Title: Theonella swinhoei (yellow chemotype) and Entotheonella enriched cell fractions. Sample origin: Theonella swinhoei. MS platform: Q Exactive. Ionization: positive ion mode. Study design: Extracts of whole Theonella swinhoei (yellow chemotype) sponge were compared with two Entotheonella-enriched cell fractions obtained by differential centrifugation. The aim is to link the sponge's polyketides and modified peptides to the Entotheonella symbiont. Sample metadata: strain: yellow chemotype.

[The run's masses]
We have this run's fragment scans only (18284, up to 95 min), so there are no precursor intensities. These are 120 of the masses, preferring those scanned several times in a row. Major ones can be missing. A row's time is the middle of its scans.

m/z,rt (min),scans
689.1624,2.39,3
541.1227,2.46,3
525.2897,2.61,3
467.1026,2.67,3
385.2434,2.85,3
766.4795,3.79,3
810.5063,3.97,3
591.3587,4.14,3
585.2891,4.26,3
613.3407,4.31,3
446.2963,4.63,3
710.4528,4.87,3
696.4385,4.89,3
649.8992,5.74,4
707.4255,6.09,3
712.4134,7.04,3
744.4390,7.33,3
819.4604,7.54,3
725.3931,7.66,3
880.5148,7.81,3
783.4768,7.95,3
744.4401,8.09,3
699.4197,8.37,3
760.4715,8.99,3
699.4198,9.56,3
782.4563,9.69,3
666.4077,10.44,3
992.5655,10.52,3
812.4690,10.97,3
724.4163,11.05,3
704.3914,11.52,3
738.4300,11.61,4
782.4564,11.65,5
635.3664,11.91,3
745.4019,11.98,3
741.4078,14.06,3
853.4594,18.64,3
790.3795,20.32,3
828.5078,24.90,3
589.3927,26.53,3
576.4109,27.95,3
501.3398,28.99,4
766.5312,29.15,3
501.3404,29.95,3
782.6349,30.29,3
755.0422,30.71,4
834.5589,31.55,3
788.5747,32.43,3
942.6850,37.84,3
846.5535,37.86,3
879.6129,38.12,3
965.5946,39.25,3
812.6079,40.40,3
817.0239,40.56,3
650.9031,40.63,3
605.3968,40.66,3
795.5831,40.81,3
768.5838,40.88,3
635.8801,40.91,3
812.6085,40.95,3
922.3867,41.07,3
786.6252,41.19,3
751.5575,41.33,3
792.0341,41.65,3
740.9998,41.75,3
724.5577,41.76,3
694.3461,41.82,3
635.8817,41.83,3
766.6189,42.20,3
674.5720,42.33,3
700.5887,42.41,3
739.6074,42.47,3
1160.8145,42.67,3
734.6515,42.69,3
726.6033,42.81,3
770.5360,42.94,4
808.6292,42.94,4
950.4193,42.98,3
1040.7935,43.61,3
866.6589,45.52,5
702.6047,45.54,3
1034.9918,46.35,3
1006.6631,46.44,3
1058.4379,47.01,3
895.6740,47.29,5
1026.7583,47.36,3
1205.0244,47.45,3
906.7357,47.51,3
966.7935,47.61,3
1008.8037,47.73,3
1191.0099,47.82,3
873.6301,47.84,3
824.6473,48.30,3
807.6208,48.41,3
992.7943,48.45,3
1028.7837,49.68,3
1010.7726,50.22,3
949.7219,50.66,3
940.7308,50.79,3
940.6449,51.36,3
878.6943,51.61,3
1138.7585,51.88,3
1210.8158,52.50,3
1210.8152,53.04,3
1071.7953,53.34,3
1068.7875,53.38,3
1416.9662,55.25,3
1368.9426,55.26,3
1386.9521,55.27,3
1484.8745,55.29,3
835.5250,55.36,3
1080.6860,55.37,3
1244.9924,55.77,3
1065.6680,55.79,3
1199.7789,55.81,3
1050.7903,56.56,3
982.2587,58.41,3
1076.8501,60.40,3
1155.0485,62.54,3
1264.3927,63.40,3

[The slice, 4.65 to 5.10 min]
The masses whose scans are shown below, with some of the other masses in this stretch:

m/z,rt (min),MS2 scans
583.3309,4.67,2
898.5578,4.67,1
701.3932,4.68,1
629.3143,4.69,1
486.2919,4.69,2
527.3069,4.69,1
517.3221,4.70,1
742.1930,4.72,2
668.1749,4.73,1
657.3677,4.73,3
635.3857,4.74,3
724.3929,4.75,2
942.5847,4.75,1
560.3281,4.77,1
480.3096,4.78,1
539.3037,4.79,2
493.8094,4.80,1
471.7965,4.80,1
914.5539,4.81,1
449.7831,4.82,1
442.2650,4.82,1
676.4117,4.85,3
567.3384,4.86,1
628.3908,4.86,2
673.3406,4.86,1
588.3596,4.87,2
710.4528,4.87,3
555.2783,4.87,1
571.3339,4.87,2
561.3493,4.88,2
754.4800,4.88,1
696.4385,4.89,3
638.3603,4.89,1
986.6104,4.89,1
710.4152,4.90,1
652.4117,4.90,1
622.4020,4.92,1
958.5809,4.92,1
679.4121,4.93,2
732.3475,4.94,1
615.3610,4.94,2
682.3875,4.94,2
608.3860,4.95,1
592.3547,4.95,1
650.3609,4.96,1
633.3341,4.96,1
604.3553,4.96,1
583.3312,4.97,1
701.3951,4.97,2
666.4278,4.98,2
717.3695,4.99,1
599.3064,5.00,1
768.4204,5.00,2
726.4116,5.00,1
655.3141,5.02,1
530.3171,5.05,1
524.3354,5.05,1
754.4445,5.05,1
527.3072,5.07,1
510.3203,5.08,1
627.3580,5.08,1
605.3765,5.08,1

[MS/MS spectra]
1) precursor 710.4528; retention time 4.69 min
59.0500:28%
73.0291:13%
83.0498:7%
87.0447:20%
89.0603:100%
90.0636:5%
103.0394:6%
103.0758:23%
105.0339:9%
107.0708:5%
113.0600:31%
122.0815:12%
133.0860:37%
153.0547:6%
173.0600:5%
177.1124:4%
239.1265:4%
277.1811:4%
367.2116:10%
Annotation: Likely formula C31H64O16 ([M+NH4]+, ion C31H68NO16+).
Possible structures for C31H64O16 [M+NH4]+ (probability): COCCOCCOCCOCCOCCOCCOCCOCCOCCOCCOCCOCCOCCOCCOCCO, p=0.53 | not listed, p=0.47
Assigned peaks: m/z 367.2116 C20H31O6+ | m/z 277.1811 C17H25O3+ | m/z 239.1265 C13H19O4+ | m/z 177.1124 C8H17O4+ | m/z 153.0547 C8H9O3+ | m/z 113.0600 C6H9O2+ | m/z 107.0708 C4H11O3+ | m/z 105.0339 C7H5O+ | m/z 103.0758 C5H11O2+ | m/z 103.0394 C4H7O3+ | m/z 89.0603 C4H9O2+ | m/z 87.0447 C4H7O2+ | m/z 83.0498 C5H7O+ | m/z 73.0291 C3H5O2+ | m/z 59.0500 C3H7O+

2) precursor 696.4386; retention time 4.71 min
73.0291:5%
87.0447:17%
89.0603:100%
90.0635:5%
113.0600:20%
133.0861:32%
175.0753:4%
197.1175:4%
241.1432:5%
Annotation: [M+NH4]+ of C30H62O16, probably HO-PEG15-OH, OCCOCCOCCOCCOCCOCCOCCOCCOCCOCCOCCOCCOCCOCCOCCO.
Possible structures for C30H62O16 [M+NH4]+ (probability): HO-PEG15-OH, OCCOCCOCCOCCOCCOCCOCCOCCOCCOCCOCCOCCOCCOCCOCCO, p=0.73 | not listed, p=0.27
Assigned peaks: m/z 241.1432 C13H21O4+ | m/z 197.1175 C11H17O3+ | m/z 175.0753 C11H11O2+ | m/z 113.0600 C6H9O2+ | m/z 89.0603 C4H9O2+ (piece *CCOCCO) | m/z 87.0447 C4H7O2+ | m/z 73.0291 C3H5O2+

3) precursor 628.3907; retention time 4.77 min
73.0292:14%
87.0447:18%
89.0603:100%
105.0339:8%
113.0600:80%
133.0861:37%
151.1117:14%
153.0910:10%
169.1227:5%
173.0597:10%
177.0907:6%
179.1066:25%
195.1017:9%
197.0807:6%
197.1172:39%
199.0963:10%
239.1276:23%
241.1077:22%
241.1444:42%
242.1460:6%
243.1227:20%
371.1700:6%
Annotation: Tentative composition C29H58NO13+.
Assigned peaks: m/z 243.1227 C12H19O5+ | m/z 241.1444 C13H21O4+ | m/z 241.1077 C12H17O5+ | m/z 239.1276 C13H19O4+ | m/z 199.0963 C10H15O4+ | m/z 197.1172 C11H17O3+ | m/z 197.0807 C10H13O4+ | m/z 195.1017 C11H15O3+ | m/z 179.1066 C11H15O2+ | m/z 177.0907 C11H13O2+ | m/z 169.1227 C10H17O2+ | m/z 153.0910 C9H13O2+ | m/z 151.1117 C10H15O+ | m/z 113.0600 C6H9O2+ | m/z 105.0339 C7H5O+ | m/z 89.0603 C4H9O2+ | m/z 87.0447 C4H7O2+ | m/z 73.0292 C3H5O2+

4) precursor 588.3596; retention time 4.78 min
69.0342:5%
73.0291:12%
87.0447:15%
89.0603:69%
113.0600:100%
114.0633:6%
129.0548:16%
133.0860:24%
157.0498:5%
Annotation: Likely formula C26H50O13 ([M+NH4]+, ion C26H54NO13+).
Possible structures for C26H50O13 [M+NH4]+ (probability): C=C(C)C(=O)OCCOCCOCCOCCOCCOCCOCCOCCOCCOCCOCCO, p=0.60 | not listed, p=0.40
Assigned peaks: m/z 157.0498 C7H9O4+ | m/z 129.0548 C6H9O3+ | m/z 113.0600 C6H9O2+ | m/z 89.0603 C4H9O2+ | m/z 87.0447 C4H7O2+ | m/z 73.0291 C3H5O2+ | m/z 69.0342 C4H5O+

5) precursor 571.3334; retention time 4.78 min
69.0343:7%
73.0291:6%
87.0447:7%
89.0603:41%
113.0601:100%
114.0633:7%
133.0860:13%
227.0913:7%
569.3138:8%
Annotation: Tentative composition C26H51O13+.
Possible structures for C26H50O13 [M+H]+ (probability): C=C(C)C(=O)OCCOCCOCCOCCOCCOCCOCCOCCOCCOCCOCCO, p=0.40 | not listed, p=0.60
Assigned peaks: m/z 227.0913 C11H15O5+ | m/z 113.0601 C6H9O2+ | m/z 89.0603 C4H9O2+ | m/z 87.0447 C4H7O2+ | m/z 73.0291 C3H5O2+ | m/z 69.0343 C4H5O+

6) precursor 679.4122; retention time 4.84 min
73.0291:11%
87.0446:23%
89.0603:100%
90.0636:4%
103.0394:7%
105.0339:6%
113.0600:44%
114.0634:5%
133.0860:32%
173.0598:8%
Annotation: Appears at about the same time as scan 2, and the two masses fit one molecule, C30H62O16, as [M+NH4]+ there and [M+H]+ here. [M+H]+ of C30H62O16, probably HO-PEG15-OH, OCCOCCOCCOCCOCCOCCOCCOCCOCCOCCOCCOCCOCCOCCOCCO. A better scan would help confirm this.
Possible structures for C30H62O16 [M+H]+ (probability): HO-PEG15-OH, OCCOCCOCCOCCOCCOCCOCCOCCOCCOCCOCCOCCOCCOCCOCCO, p=0.73 | not listed, p=0.27
Assigned peaks: m/z 113.0600 C6H9O2+ | m/z 105.0339 C7H5O+ | m/z 103.0394 C4H7O3+ | m/z 89.0603 C4H9O2+ (piece *CCOCCO) | m/z 87.0446 C4H7O2+ | m/z 73.0291 C3H5O2+

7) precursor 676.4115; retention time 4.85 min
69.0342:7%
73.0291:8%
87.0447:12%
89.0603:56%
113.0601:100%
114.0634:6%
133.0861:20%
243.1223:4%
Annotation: Likely formula C30H58O15 ([M+NH4]+, ion C30H62NO15+).
Possible structures for C30H58O15 [M+NH4]+ (probability): C=C(C)C(=O)OCCOCCOCCOCCOCCOCCOCCOCCOCCOCCOCCOCCOCCO, p=0.59 | not listed, p=0.41
Assigned peaks: m/z 243.1223 C12H19O5+ | m/z 113.0601 C6H9O2+ | m/z 89.0603 C4H9O2+ | m/z 87.0447 C4H7O2+ | m/z 73.0291 C3H5O2+ | m/z 69.0342 C4H5O+

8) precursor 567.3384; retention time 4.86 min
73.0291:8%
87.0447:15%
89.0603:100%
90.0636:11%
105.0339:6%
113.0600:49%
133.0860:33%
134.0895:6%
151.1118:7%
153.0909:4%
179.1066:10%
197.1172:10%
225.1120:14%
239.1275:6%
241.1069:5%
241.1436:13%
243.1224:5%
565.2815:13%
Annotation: Low-mass fragments fit 89.0603 C4H9O2+, 87.0447 C4H7O2+, 73.0291 C3H5O2+. Often a marker: 89.0603 (polyethylene glycol unit); isomers are possible. Formula candidates: C27H51O12+ 0.17. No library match.

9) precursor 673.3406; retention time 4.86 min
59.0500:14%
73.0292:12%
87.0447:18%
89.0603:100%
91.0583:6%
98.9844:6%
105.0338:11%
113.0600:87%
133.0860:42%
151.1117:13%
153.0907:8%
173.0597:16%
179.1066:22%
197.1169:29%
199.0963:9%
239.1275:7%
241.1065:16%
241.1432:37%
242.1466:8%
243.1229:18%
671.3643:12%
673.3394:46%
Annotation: Tentatively HO-PEG14-OH, OCCOCCOCCOCCOCCOCCOCCOCCOCCOCCOCCOCCOCCOCCO (C28H58O15, [M+K]+). This ion alone may not settle the call.
Assigned peaks: m/z 673.3394 precursor | m/z 243.1229 C12H19O5+ | m/z 241.1432 C13H21O4+ | m/z 241.1065 C12H17O5+ | m/z 239.1275 C13H19O4+ | m/z 199.0963 C10H15O4+ | m/z 197.1169 C11H17O3+ | m/z 179.1066 C11H15O2+ | m/z 153.0907 C9H13O2+ | m/z 151.1117 C10H15O+ | m/z 113.0600 C6H9O2+ | m/z 105.0338 C7H5O+ | m/z 98.9844 C2H4KO2+ | m/z 89.0603 C4H9O2+ | m/z 87.0447 C4H7O2+ | m/z 73.0292 C3H5O2+ | m/z 59.0500 C3H7O+

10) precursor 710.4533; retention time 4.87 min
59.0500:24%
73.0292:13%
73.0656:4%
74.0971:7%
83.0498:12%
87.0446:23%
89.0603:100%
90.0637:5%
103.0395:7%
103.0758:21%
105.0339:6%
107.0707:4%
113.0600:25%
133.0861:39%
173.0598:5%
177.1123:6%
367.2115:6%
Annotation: Likely formula C31H64O16 ([M+NH4]+, ion C31H68NO16+). Likely class: Organooxygen compounds.
Possible structures for C31H64O16 [M+NH4]+ (probability): COCCOCCOCCOCCOCCOCCOCCOCCOCCOCCOCCOCCOCCOCCOCCO, p=0.53 | not listed, p=0.47
Assigned peaks: m/z 367.2115 C20H31O6+ | m/z 177.1123 C8H17O4+ | m/z 113.0600 C6H9O2+ | m/z 107.0707 C4H11O3+ | m/z 105.0339 C7H5O+ | m/z 103.0758 C5H11O2+ | m/z 103.0395 C4H7O3+ | m/z 89.0603 C4H9O2+ | m/z 87.0446 C4H7O2+ | m/z 83.0498 C5H7O+ | m/z 73.0656 C4H9O+ | m/z 73.0292 C3H5O2+ | m/z 59.0500 C3H7O+

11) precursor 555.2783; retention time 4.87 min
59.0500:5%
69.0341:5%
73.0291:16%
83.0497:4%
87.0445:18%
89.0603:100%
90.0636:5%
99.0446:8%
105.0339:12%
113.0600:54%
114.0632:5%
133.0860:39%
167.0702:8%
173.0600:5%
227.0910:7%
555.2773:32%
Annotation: Low-mass fragments fit 89.0603 C4H9O2+, 87.0445 C4H7O2+, 73.0291 C3H5O2+, 59.0500 C3H7O+. Often a marker: 89.0603 (polyethylene glycol unit); isomers are possible. Formula candidates: C28H43O11+ 0.27; C26H44NaO11+ 0.10. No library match.

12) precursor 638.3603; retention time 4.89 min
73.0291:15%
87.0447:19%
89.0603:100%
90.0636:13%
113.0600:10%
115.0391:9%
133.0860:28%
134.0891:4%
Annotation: Likely formula C26H52O16 ([M+NH4]+, ion C26H56NO16+). Likely class: Organooxygen compounds.
Possible structures for C26H52O16 [M+NH4]+ (probability): OCCOCCOCCOCCOCCOCCOCCOCCOCCOCCOC1OC(CO)C(O)C(O)C1O (in silico), p=0.18 | OCCOCCOCCOCCOCCOCCOCCOCCOCCOCCOCC1OC(O)C(O)C(O)C1O, p=0.04 | not listed, p=0.78
Assigned peaks: m/z 115.0391 C5H7O3+ | m/z 113.0600 C6H9O2+ | m/z 89.0603 C4H9O2+ | m/z 87.0447 C4H7O2+ | m/z 73.0291 C3H5O2+

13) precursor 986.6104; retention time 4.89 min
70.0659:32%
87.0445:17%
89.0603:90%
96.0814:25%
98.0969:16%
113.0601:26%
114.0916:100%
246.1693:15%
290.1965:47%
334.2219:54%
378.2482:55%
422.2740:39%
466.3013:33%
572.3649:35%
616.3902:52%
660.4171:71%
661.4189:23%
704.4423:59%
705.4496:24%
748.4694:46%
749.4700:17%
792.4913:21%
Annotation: Low-mass fragments fit 98.0969 C6H12N+, 89.0603 C4H9O2+, 87.0445 C4H7O2+, 70.0659 C4H8N+. Often a marker: 89.0603 (polyethylene glycol unit), 70.0659 (proline immonium); isomers are possible. No confident formula. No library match.

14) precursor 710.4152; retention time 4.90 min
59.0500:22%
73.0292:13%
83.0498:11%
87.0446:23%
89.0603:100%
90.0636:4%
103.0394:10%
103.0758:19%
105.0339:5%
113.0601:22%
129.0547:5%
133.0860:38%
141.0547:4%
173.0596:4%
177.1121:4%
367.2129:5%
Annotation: Low-mass fragments fit 103.0394 C4H7O3+, 89.0603 C4H9O2+, 87.0446 C4H7O2+, 73.0292 C3H5O2+, 59.0500 C3H7O+. Often a marker: 89.0603 (polyethylene glycol unit); isomers are possible. No confident formula. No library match.

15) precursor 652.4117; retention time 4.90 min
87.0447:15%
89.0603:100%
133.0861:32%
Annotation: Formula C28H58O15, ion [M+NH4]+. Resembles HO-PEG14-OH (OCCOCCOCCOCCOCCOCCOCCOCCOCCOCCOCCOCCOCCOCCO) but not peak for peak; possibly an isomer.
Assigned peaks: m/z 89.0603 C4H9O2+ | m/z 87.0447 C4H7O2+

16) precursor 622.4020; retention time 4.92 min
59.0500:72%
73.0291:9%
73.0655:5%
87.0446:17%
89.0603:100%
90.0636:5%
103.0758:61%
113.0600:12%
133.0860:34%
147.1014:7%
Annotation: Tentatively COCCOCCOCCOCCOCCOCCOCCOCCOCCOCCOCCOCCOCCO (C27H56O14, [M+NH4]+). Likely class: Organooxygen compounds.
Possible structures for C27H56O14 [M+NH4]+ (probability): COCCOCCOCCOCCOCCOCCOCCOCCOCCOCCOCCOCCOCCO, p=0.65 | not listed, p=0.35
Assigned peaks: m/z 147.1014 C7H15O3+ | m/z 113.0600 C6H9O2+ | m/z 103.0758 C5H11O2+ | m/z 89.0603 C4H9O2+ | m/z 87.0446 C4H7O2+ | m/z 73.0655 C4H9O+ | m/z 73.0291 C3H5O2+ | m/z 59.0500 C3H7O+

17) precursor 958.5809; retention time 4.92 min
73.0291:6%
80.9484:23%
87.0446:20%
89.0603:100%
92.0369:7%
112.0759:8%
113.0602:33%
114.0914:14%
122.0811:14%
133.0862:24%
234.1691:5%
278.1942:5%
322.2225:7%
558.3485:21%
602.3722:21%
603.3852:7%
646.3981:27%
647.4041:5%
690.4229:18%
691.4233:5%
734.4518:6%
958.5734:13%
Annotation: Low-mass fragments fit 122.0811 C4H12NO3+, 89.0603 C4H9O2+, 87.0446 C4H7O2+, 73.0291 C3H5O2+. Often a marker: 89.0603 (polyethylene glycol unit); isomers are possible. No confident formula. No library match.

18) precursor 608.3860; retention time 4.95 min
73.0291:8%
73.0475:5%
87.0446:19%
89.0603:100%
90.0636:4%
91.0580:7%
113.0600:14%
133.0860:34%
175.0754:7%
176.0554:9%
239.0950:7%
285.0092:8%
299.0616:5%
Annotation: HO-PEG13-OH, OCCOCCOCCOCCOCCOCCOCCOCCOCCOCCOCCOCCOCCO; C26H54O14, [M+NH4]+. No standard was run.
Possible structures for C26H54O14 [M+NH4]+ (probability): HO-PEG13-OH, OCCOCCOCCOCCOCCOCCOCCOCCOCCOCCOCCOCCOCCO, p=0.92 | not listed, p=0.08
Assigned peaks: m/z 176.0554 C6H10NO5+ | m/z 175.0754 C11H11O2+ | m/z 113.0600 C6H9O2+ | m/z 89.0603 C4H9O2+ (piece *CCOCCO) | m/z 87.0446 C4H7O2+ | m/z 73.0291 C3H5O2+

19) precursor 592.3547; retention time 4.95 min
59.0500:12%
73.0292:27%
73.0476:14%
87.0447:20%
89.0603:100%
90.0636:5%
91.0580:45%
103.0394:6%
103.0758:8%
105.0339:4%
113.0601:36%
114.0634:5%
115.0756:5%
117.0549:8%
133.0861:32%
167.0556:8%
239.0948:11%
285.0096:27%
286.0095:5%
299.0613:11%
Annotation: Reads as siloxane background ion. A better scan would help confirm this.

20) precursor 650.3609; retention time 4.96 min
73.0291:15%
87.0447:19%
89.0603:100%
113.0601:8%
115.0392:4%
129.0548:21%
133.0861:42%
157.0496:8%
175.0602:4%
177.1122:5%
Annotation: Low-mass fragments fit 89.0603 C4H9O2+, 87.0447 C4H7O2+, 73.0291 C3H5O2+. Often a marker: 89.0603 (polyethylene glycol unit); isomers are possible. No confident formula. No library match.

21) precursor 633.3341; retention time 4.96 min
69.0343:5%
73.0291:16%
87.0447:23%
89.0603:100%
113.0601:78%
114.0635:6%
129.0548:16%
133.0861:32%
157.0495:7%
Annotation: Low-mass fragments fit 89.0603 C4H9O2+, 87.0447 C4H7O2+, 73.0291 C3H5O2+. Often a marker: 89.0603 (polyethylene glycol unit); isomers are possible. Formula candidates: C27H53O16+ 0.10. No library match.

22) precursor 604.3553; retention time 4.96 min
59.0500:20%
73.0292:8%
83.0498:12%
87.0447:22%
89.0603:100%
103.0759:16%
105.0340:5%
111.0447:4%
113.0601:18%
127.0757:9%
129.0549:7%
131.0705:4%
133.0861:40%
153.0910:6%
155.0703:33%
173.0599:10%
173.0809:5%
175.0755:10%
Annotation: Likely formula C26H50O14 ([M+NH4]+, ion C26H54NO14+).
Possible structures for C26H50O14 [M+NH4]+ (probability): OCCOCCOCCOCCOCCOC1COC2C(OCCOCCOCCOCCOCCO)COC12 (in silico), p=0.11 | OCCOCCOCCOCCOCCOCCOC1COC2C(OCCOCCOCCOCCO)COC12 (in silico), p=0.04 | not listed, p=0.85
Assigned peaks: m/z 175.0755 C11H11O2+ | m/z 173.0809 C8H13O4+ | m/z 155.0703 C8H11O3+ | m/z 153.0910 C9H13O2+ | m/z 131.0705 C6H11O3+ | m/z 129.0549 C6H9O3+ | m/z 127.0757 C7H11O2+ | m/z 113.0601 C6H9O2+ | m/z 111.0447 C6H7O2+ | m/z 105.0340 C7H5O+ | m/z 103.0759 C5H11O2+ | m/z 89.0603 C4H9O2+ | m/z 87.0447 C4H7O2+ | m/z 83.0498 C5H7O+ | m/z 73.0292 C3H5O2+ | m/z 59.0500 C3H7O+

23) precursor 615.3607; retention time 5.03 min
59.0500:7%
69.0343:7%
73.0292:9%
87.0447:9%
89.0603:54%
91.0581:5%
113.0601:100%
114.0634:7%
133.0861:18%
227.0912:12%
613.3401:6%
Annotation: Low-mass fragments fit 89.0603 C4H9O2+, 87.0447 C4H7O2+, 73.0292 C3H5O2+, 59.0500 C3H7O+. Often a marker: 89.0603 (polyethylene glycol unit); isomers are possible. Formula candidates: C28H55O14+ 0.19. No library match.

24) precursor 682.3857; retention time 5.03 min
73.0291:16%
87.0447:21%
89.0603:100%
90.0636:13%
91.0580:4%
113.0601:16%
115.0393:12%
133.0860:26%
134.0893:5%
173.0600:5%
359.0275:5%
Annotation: Likely formula C28H56O17 ([M+NH4]+, ion C28H60NO17+).
Possible structures for C28H56O17 [M+NH4]+ (probability): OCCOCCOCCOCCOCCOCCOCCOCCOCCOCCOCCOC1OC(CO)C(O)C(O)C1O (in silico), p=0.16 | not listed, p=0.84
Assigned peaks: m/z 115.0393 C5H7O3+ | m/z 113.0601 C6H9O2+ | m/z 89.0603 C4H9O2+ | m/z 87.0447 C4H7O2+ | m/z 73.0291 C3H5O2+

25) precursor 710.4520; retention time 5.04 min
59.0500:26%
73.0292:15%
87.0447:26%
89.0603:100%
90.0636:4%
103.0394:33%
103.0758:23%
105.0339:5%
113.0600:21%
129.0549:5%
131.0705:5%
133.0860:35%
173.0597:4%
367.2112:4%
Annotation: Likely formula C31H64O16 ([M+NH4]+, ion C31H68NO16+).
Possible structures for C31H64O16 [M+NH4]+ (probability): COCCOCCOCCOCCOCCOCCOCCOCCOCCOCCOCCOCCOCCOCCOCCO, p=0.53 | not listed, p=0.47
Assigned peaks: m/z 131.0705 C6H11O3+ | m/z 129.0549 C6H9O3+ | m/z 113.0600 C6H9O2+ | m/z 105.0339 C7H5O+ | m/z 103.0758 C5H11O2+ | m/z 103.0394 C4H7O3+ | m/z 89.0603 C4H9O2+ | m/z 87.0447 C4H7O2+ | m/z 73.0292 C3H5O2+ | m/z 59.0500 C3H7O+

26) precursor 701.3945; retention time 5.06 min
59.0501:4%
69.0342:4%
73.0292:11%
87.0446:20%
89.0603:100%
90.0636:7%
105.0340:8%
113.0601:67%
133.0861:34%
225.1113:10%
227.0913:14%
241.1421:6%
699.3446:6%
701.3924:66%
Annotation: This mass peaks at the same time as that of scan 2, and the two masses fit one molecule, C30H62O16, as [M+NH4]+ there and [M+Na]+ here. [M+Na]+ of C30H62O16, probably HO-PEG15-OH, OCCOCCOCCOCCOCCOCCOCCOCCOCCOCCOCCOCCOCCOCCOCCO. This ion alone may not settle the call.
Assigned peaks: m/z 701.3924 precursor | m/z 113.0601 C6H9O2+ | m/z 105.0340 C7H5O+ | m/z 89.0603 C4H9O2+ (piece *CCOCCO) | m/z 87.0446 C4H7O2+ | m/z 73.0292 C3H5O2+ | m/z 69.0342 C4H5O+ | m/z 59.0501 C3H7O+

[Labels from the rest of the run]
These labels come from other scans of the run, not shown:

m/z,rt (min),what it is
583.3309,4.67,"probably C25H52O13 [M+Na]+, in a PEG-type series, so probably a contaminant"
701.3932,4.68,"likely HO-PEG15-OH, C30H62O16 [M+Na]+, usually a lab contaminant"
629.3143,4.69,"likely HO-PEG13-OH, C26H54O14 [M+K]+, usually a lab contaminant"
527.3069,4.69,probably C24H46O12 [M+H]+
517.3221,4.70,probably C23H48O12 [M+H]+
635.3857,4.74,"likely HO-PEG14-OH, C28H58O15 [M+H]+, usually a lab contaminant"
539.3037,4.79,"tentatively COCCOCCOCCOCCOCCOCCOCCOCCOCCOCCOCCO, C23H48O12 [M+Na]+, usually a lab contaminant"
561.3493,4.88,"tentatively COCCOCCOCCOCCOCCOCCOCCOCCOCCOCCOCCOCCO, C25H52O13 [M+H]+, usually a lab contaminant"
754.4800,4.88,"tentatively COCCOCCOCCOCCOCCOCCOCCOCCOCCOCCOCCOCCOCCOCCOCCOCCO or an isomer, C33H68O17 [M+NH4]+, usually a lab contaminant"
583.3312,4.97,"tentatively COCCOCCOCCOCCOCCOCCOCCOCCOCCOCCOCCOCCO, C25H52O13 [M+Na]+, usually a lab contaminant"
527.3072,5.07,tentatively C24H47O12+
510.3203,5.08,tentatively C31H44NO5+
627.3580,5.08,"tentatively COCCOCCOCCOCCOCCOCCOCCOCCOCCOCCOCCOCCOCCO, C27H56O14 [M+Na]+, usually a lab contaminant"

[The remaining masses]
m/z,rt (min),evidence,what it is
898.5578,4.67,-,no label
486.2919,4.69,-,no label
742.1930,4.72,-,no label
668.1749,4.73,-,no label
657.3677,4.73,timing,"probably [M+Na]+ of the molecule that gives 635.3857 (likely HO-PEG14-OH), usually a lab contaminant"
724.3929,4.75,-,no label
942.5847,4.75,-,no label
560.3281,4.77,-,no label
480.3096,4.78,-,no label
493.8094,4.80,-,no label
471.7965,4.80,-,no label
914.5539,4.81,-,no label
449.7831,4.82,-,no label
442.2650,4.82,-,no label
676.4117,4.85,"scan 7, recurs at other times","probably C30H58O15 [M+NH4]+ (perhaps background, or a peak's tail)"
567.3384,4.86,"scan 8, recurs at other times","no label (perhaps background, or a peak's tail)"
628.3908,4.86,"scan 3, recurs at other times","tentatively C29H58NO13+ (perhaps background, or a peak's tail)"
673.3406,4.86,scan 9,"tentatively HO-PEG14-OH, C28H58O15 [M+K]+, usually a lab contaminant"
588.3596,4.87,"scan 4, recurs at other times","probably C26H50O13 [M+NH4]+ (perhaps background, or a peak's tail)"
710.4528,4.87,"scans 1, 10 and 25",probably C31H64O16 [M+NH4]+
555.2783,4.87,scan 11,no label
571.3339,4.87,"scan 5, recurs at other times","tentatively C26H51O13+ (perhaps background, or a peak's tail)"
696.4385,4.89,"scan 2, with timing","probably [M+NH4]+ of the molecule that gives 679.4121 (likely HO-PEG15-OH), usually a lab contaminant"
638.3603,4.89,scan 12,probably C26H52O16 [M+NH4]+
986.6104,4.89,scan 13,no label
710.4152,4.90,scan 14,no label
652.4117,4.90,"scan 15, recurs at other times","tentatively HO-PEG14-OH or an isomer, C28H58O15 [M+NH4]+, usually a lab contaminant (perhaps background, or a peak's tail)"
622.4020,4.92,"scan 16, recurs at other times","tentatively COCCOCCOCCOCCOCCOCCOCCOCCOCCOCCOCCOCCOCCO, C27H56O14 [M+NH4]+, usually a lab contaminant (perhaps background, or a peak's tail)"
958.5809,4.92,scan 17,no label
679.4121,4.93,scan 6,"likely HO-PEG15-OH, C30H62O16 [M+H]+, usually a lab contaminant"
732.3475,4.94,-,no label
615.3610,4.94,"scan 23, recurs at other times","no label (perhaps background, or a peak's tail)"
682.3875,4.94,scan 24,probably C28H56O17 [M+NH4]+
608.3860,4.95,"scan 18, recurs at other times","HO-PEG13-OH, C26H54O14 [M+NH4]+, usually a lab contaminant (perhaps background, or a peak's tail)"
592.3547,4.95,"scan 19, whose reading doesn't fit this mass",no label
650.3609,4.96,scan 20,no label
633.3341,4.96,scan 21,no label
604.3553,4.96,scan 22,probably C26H50O14 [M+NH4]+
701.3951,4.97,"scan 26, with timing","probably [M+Na]+ of the molecule that gives 679.4121 (likely HO-PEG15-OH), usually a lab contaminant"
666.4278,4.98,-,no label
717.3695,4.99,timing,"probably [M+K]+ of the molecule that gives 679.4121 (likely HO-PEG15-OH), usually a lab contaminant"
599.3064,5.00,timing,"probably [M+K]+ of the molecule that gives 583.3312 (tentatively COCCOCCOCCOCCOCCOCCOCCOCCOCCOCCOCCOCCO), usually a lab contaminant"
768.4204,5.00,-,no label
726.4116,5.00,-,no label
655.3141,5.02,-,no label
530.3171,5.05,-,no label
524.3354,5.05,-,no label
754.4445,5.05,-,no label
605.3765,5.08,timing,"probably [M+H]+ of the molecule that gives 627.3580 (tentatively COCCOCCOCCOCCOCCOCCOCCOCCOCCOCCOCCOCCOCCO), usually a lab contaminant"

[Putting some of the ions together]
- At 4.74 min, 2 masses probably come from one molecule, likely HO-PEG14-OH (C28H58O15), usually a lab contaminant: 635.3857 [M+H]+ and 657.3677 [M+Na]+.
- At 4.93 min, 4 masses probably come from one molecule, likely HO-PEG15-OH (C30H62O16), usually a lab contaminant: 679.4121 [M+H]+, 701.3951 [M+Na]+, 696.4385 [M+NH4]+ and 717.3695 [M+K]+.
- At 4.97 min, 2 masses probably come from one molecule, tentatively COCCOCCOCCOCCOCCOCCOCCOCCOCCOCCOCCOCCO (C25H52O13), usually a lab contaminant: 583.3312 [M+Na]+ and 599.3064 [M+K]+.
- At 5.08 min, 2 masses probably come from one molecule, tentatively COCCOCCOCCOCCOCCOCCOCCOCCOCCOCCOCCOCCOCCO (C27H56O14), usually a lab contaminant: 627.3580 [M+Na]+ and 605.3765 [M+H]+.